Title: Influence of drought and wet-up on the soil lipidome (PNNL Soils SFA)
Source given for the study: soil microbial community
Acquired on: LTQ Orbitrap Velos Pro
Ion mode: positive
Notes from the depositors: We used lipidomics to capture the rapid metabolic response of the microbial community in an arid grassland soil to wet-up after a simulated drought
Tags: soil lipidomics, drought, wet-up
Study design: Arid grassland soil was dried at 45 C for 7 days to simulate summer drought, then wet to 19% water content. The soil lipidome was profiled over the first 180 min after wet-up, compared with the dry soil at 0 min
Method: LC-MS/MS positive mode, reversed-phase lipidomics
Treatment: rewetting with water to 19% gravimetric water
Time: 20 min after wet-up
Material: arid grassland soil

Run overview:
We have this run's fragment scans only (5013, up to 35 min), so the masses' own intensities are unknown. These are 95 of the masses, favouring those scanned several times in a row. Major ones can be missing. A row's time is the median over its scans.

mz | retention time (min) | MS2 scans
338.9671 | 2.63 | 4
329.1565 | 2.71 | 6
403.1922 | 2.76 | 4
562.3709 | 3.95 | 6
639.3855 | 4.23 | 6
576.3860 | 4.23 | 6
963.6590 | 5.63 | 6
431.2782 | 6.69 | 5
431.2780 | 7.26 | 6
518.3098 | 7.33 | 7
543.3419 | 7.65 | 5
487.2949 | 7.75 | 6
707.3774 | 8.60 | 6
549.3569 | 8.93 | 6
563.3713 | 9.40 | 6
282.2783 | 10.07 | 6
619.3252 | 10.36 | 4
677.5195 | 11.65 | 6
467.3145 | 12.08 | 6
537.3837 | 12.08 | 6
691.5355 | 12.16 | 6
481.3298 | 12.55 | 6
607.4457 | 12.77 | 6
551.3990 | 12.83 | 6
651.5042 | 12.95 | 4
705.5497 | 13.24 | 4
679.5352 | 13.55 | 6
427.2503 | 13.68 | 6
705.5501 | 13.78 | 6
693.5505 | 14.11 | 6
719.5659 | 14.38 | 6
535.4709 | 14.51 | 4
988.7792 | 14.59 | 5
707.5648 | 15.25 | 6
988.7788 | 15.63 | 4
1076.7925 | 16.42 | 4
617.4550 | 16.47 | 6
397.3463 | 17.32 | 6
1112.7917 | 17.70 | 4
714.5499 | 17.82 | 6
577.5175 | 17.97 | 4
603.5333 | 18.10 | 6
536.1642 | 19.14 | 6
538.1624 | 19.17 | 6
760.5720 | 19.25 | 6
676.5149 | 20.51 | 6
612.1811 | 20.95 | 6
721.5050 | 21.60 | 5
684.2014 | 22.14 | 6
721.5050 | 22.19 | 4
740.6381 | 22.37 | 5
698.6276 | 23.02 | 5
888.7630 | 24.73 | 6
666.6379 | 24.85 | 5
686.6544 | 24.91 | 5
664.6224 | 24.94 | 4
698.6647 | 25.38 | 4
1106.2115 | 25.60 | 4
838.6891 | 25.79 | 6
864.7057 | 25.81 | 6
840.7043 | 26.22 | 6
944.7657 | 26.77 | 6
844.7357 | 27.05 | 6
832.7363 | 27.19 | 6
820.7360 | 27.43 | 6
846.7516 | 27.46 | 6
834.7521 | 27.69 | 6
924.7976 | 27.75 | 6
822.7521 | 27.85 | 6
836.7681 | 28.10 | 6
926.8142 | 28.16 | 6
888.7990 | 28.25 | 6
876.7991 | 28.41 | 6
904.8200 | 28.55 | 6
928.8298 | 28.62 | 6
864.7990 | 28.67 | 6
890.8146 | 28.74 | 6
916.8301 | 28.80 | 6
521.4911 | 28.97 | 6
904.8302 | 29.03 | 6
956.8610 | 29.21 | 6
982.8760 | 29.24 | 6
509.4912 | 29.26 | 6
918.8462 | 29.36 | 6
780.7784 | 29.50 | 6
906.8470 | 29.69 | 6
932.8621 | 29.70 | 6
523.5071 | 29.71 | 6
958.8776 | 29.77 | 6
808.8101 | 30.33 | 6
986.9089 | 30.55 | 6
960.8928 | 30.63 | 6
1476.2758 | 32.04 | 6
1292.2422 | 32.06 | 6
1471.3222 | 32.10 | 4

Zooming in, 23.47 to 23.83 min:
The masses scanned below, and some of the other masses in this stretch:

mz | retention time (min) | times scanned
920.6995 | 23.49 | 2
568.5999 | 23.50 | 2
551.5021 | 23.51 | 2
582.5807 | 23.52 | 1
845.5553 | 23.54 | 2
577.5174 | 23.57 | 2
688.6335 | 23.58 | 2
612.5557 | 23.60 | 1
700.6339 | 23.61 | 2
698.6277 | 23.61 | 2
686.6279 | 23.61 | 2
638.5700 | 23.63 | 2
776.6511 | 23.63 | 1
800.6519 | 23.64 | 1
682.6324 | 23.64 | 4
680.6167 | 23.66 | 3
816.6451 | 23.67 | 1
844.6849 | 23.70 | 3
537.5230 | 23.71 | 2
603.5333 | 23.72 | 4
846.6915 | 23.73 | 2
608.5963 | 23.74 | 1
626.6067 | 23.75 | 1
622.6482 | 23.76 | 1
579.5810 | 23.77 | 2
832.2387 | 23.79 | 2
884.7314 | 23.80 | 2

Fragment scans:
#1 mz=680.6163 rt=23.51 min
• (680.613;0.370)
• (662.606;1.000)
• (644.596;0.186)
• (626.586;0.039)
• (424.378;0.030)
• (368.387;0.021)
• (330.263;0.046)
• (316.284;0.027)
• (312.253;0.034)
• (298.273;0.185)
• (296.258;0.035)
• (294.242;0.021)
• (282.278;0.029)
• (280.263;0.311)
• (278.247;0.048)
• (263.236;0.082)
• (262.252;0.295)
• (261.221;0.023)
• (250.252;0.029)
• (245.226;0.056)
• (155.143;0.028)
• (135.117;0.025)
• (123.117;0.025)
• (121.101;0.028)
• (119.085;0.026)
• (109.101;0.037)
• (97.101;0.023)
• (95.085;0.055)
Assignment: Composition C42H82NO5+; not identified further. (p = 0.99). Class: Sphingolipids.
Peak formulas, by exact mass:
  95.085 C7H11+
  245.226 C18H29+
  262.252 C18H32N+
  263.236 C18H31O+
  278.247 C18H32NO+
  280.263 C18H34NO+
  298.273 C18H36NO2+
  330.263 C18H36NO4+
  644.596 C42H78NO3+ (2 H2O lost)
  662.606 C42H80NO4+ (H2O lost)
  680.613 C42H82NO5+ (precursor)

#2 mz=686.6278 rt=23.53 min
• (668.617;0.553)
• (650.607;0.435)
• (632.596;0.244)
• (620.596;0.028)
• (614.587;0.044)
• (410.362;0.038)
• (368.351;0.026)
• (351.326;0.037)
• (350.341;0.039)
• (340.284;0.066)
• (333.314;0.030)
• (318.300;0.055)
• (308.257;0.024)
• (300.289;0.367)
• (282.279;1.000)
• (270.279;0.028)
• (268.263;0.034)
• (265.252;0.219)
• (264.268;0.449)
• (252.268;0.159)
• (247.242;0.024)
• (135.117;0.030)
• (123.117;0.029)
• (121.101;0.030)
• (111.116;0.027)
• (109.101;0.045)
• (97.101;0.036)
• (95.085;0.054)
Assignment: A weak lead: Cer 41:0;O5, C41H83NO6, [M+H]+. (p = 0.78).
Peak formulas, by exact mass:
  95.085 C7H11+
  109.101 C8H13+
  252.268 C17H34N+
  264.268 C18H34N+
  265.252 C18H33O+
  282.279 C18H36NO+
  300.289 C18H38NO2+
  318.300 C18H40NO3+
  340.284 C20H38NO3+
  614.587 C41H76NO2+
  632.596 C41H78NO3+ (3 H2O lost)
  650.607 C41H80NO4+ (2 H2O lost)
  668.617 C41H82NO5+ (H2O lost)

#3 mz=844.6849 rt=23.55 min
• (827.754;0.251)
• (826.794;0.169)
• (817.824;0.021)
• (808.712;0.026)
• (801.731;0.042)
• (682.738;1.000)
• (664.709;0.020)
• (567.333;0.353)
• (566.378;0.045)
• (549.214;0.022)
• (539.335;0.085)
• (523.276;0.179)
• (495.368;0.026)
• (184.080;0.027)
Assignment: Best ion formula, uncertain: C48H94NO10+. This scan alone may not settle the call. Much of the strong signal is not assigned to this ion.

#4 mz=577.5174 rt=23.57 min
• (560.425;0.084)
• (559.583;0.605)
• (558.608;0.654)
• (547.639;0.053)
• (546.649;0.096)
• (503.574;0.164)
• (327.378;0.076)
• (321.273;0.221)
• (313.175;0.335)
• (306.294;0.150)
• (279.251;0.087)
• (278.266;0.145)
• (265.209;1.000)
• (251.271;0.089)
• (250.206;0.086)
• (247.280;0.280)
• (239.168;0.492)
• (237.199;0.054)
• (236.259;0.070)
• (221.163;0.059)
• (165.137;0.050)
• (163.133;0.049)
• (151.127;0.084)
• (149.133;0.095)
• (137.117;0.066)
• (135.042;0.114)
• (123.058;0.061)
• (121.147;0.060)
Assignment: Best ion formula, uncertain: C37H69O4+. Much of the strong signal is not assigned to this ion.

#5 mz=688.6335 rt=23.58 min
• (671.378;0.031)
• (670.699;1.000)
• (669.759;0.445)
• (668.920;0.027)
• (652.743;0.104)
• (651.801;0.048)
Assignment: Composition C41H84NO6+; not identified further. What was isolated is the M+2 isotope of that ion.

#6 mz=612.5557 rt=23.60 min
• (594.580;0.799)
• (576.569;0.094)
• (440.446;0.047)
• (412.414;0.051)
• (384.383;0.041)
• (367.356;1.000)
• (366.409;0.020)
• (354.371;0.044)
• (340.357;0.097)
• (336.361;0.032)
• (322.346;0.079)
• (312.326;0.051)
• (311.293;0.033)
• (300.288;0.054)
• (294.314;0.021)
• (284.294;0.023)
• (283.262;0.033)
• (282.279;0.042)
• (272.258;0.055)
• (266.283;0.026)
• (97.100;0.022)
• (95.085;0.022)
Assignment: Reads as inorganic or metal-containing ion. This scan alone may not settle the call. (p = 0.78)

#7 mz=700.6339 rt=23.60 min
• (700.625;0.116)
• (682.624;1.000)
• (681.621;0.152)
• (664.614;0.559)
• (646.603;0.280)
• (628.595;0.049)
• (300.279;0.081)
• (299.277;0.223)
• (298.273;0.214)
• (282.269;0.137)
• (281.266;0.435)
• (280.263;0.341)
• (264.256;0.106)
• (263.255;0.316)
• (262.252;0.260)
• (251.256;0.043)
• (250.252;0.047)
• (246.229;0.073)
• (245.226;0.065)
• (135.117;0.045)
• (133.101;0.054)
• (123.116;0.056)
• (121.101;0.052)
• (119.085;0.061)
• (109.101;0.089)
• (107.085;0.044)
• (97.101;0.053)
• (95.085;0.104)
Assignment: Best ion formula, uncertain: C42H84NO6+. What was isolated is the M+2 isotope of that ion.

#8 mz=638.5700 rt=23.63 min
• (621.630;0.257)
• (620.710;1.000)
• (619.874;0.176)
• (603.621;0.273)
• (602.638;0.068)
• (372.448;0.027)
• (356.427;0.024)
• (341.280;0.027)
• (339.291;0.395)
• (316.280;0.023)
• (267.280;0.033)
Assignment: Best ion formula, uncertain: C39H76NO5+. This scan alone may not settle the call. Much of the strong signal is not assigned to this ion.

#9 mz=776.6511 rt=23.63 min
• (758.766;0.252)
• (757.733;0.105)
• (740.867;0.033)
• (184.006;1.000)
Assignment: Best ion formula, uncertain: C44H91NO7P+. This scan alone may not settle the call.

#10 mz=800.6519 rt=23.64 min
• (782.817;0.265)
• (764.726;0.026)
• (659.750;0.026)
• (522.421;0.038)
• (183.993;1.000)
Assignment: Best ion formula, uncertain: C46H91NO7P+. This scan alone may not settle the call.

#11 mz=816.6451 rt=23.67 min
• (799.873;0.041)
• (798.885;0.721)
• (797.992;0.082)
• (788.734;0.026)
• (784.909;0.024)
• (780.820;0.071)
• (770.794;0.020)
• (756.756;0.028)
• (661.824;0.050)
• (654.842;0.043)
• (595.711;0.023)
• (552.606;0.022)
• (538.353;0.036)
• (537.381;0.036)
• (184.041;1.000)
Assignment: Best ion formula, uncertain: C46H91NO8P+. Much of the strong signal is not assigned to this ion.

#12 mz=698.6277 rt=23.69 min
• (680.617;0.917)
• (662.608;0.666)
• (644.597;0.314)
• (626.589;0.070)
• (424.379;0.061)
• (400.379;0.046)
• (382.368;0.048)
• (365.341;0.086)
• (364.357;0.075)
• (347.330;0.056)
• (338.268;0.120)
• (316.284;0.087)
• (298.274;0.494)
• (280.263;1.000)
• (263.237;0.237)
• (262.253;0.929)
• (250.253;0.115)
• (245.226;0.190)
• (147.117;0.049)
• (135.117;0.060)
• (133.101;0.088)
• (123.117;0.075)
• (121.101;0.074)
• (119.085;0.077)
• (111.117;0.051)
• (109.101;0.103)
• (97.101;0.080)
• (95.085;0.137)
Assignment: Likely formula C42H83NO6 ([M+H]+, ion C42H84NO6+). (p = 0.99). Class: Sphingolipids.
Peak formulas, by exact mass:
  95.085 C7H11+
  97.101 C7H13+
  109.101 C8H13+
  111.117 C8H15+
  119.085 C9H11+
  121.101 C9H13+
  123.117 C9H15+
  133.101 C10H13+
  135.117 C10H15+
  147.117 C11H15+
  245.226 C18H29+
  250.253 C17H32N+
  262.253 C18H32N+
  263.237 C18H31O+
  280.263 C18H34NO+
  298.274 C18H36NO2+
  316.284 C18H38NO3+
  338.268 C20H36NO3+
  347.330 C24H43O+
  364.357 C24H46NO+
  365.341 C24H45O2+
  382.368 C24H48NO2+
  400.379 C24H50NO3+
  424.379 C26H50NO3+
  644.597 C42H78NO3+ (3 H2O lost)
  662.608 C42H80NO4+ (2 H2O lost)
  680.617 C42H82NO5+ (H2O lost)

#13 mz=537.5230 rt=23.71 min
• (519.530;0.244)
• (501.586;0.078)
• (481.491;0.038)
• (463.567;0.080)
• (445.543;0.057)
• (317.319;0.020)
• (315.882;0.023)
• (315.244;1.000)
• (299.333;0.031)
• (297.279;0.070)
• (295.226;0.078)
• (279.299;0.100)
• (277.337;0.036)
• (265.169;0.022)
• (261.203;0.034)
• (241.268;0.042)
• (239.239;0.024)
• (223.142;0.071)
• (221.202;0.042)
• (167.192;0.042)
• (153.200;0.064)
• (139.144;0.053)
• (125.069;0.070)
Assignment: Best ion formula, uncertain: C35H69O3+. This scan alone may not settle the call. Much of the strong signal is not assigned to this ion.

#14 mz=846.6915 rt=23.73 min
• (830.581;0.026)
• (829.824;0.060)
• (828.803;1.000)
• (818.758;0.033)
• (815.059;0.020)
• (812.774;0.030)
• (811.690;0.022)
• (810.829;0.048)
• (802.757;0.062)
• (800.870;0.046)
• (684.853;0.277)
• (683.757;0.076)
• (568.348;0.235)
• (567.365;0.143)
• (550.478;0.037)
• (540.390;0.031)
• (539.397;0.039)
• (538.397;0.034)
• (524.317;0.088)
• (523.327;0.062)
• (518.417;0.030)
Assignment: Best ion formula, uncertain: C48H97NO8P+. Much of the strong signal is not assigned to this ion.

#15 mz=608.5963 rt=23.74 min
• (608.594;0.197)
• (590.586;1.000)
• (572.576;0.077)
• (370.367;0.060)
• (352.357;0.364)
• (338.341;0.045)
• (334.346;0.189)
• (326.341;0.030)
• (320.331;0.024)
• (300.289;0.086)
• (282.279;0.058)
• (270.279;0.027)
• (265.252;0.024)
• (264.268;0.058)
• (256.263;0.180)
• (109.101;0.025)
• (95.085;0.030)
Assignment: Composition C39H78NO3+; not identified further. (p = 1.00).
Peak formulas, by exact mass:
  256.263 C16H34NO+
  264.268 C18H34N+
  282.279 C18H36NO+
  300.289 C18H38NO2+
  334.346 C23H44N+
  338.341 C22H44NO+
  352.357 C23H46NO+
  370.367 C23H48NO2+
  572.576 C39H74NO+ (2 H2O lost)
  590.586 C39H76NO2+ (H2O lost)
  608.594 C39H78NO3+ (precursor)

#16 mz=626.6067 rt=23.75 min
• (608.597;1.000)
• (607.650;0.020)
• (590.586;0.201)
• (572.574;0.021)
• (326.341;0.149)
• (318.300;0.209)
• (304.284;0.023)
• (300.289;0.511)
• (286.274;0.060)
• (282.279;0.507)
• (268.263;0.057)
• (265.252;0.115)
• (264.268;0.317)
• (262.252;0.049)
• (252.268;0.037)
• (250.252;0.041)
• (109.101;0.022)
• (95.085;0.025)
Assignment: A weak lead: Cer 39:0;O3, C39H79NO4, [M+H]+. (p = 0.61).
Peak formulas, by exact mass:
  250.252 C17H32N+
  262.252 C18H32N+
  264.268 C18H34N+
  265.252 C18H33O+
  268.263 C17H34NO+
  282.279 C18H36NO+
  286.274 C17H36NO2+
  300.289 C18H38NO2+
  318.300 C18H40NO3+
  326.341 C21H44NO+
  590.586 C39H76NO2+ (2 H2O lost)
  608.597 C39H78NO3+ (H2O lost)

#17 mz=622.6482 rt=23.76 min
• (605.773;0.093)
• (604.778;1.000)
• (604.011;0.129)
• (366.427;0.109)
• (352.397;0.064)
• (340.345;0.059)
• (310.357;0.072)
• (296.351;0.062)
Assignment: Reads as inorganic or metal-containing ion. This scan alone may not settle the call. (p = 0.78)

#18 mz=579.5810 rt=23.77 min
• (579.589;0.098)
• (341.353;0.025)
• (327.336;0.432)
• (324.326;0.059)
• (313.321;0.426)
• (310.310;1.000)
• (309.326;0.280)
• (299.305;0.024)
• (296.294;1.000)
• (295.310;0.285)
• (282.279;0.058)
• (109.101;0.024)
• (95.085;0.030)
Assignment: Likely N-[2-(heptadecanoylamino)ethyl]octadecanamide, CCCCCCCCCCCCCCCCCC(=O)NCCNC(=O)CCCCCCCCCCCCCCCC or a close isomer (C37H74N2O2, [M+H]+). (p = 0.74). Class: Fatty Acyls.
Peak formulas, by exact mass:
  282.279 C18H36NO+
  295.310 C19H39N2+
  296.294 C19H38NO+
  309.326 C20H41N2+
  310.310 C20H40NO+
  313.321 C19H41N2O+
  324.326 C21H42NO+
  327.336 C20H43N2O+

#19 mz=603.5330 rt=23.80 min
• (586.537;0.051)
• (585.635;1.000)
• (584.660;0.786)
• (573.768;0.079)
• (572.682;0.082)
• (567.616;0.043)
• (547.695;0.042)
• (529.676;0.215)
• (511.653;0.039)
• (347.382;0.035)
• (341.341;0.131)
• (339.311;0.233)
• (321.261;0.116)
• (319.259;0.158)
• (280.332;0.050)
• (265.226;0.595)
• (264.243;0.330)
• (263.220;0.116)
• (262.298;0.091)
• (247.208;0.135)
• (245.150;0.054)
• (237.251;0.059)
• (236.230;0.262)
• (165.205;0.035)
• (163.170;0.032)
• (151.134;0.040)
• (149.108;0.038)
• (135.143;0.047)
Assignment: Best ion formula, uncertain: C39H71O4+.

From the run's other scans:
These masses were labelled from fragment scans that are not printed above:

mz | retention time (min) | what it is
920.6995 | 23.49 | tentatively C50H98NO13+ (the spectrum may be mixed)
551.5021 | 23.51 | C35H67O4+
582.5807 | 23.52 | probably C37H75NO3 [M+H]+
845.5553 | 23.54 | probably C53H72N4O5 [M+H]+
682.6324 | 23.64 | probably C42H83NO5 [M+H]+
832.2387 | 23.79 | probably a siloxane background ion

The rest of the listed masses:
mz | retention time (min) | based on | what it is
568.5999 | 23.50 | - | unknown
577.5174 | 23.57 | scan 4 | tentatively C37H69O4+ (the spectrum may be mixed)
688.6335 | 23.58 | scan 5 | perhaps an isotope peak of C41H84NO6+
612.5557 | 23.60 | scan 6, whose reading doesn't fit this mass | unknown
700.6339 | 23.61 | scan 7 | perhaps an isotope peak of C42H84NO6+
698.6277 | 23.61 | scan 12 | probably C42H83NO6 [M+H]+
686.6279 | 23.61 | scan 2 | tentatively Cer 41:0;O5, C41H83NO6 [M+H]+
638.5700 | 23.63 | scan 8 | tentatively C39H76NO5+ (the spectrum may be mixed)
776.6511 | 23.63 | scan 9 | tentatively C44H91NO7P+
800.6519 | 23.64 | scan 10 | tentatively C46H91NO7P+
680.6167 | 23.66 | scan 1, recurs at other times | C42H82NO5+ (perhaps background, or a peak's tail)
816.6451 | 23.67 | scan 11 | tentatively C46H91NO8P+ (the spectrum may be mixed)
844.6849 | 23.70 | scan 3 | tentatively C48H94NO10+ (the spectrum may be mixed)
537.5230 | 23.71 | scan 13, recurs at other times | tentatively C35H69O3+ (the spectrum may be mixed) (perhaps background, or a peak's tail)
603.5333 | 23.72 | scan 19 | tentatively C39H71O4+
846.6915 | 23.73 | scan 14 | tentatively C48H97NO8P+ (the spectrum may be mixed)
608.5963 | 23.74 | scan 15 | C39H78NO3+
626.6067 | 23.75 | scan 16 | tentatively Cer 39:0;O3, C39H79NO4 [M+H]+
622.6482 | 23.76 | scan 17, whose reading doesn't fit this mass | unknown
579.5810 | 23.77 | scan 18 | likely N-[2-(heptadecanoylamino)ethyl]octadecanamide or an isomer, C37H74N2O2 [M+H]+, usually a lab contaminant
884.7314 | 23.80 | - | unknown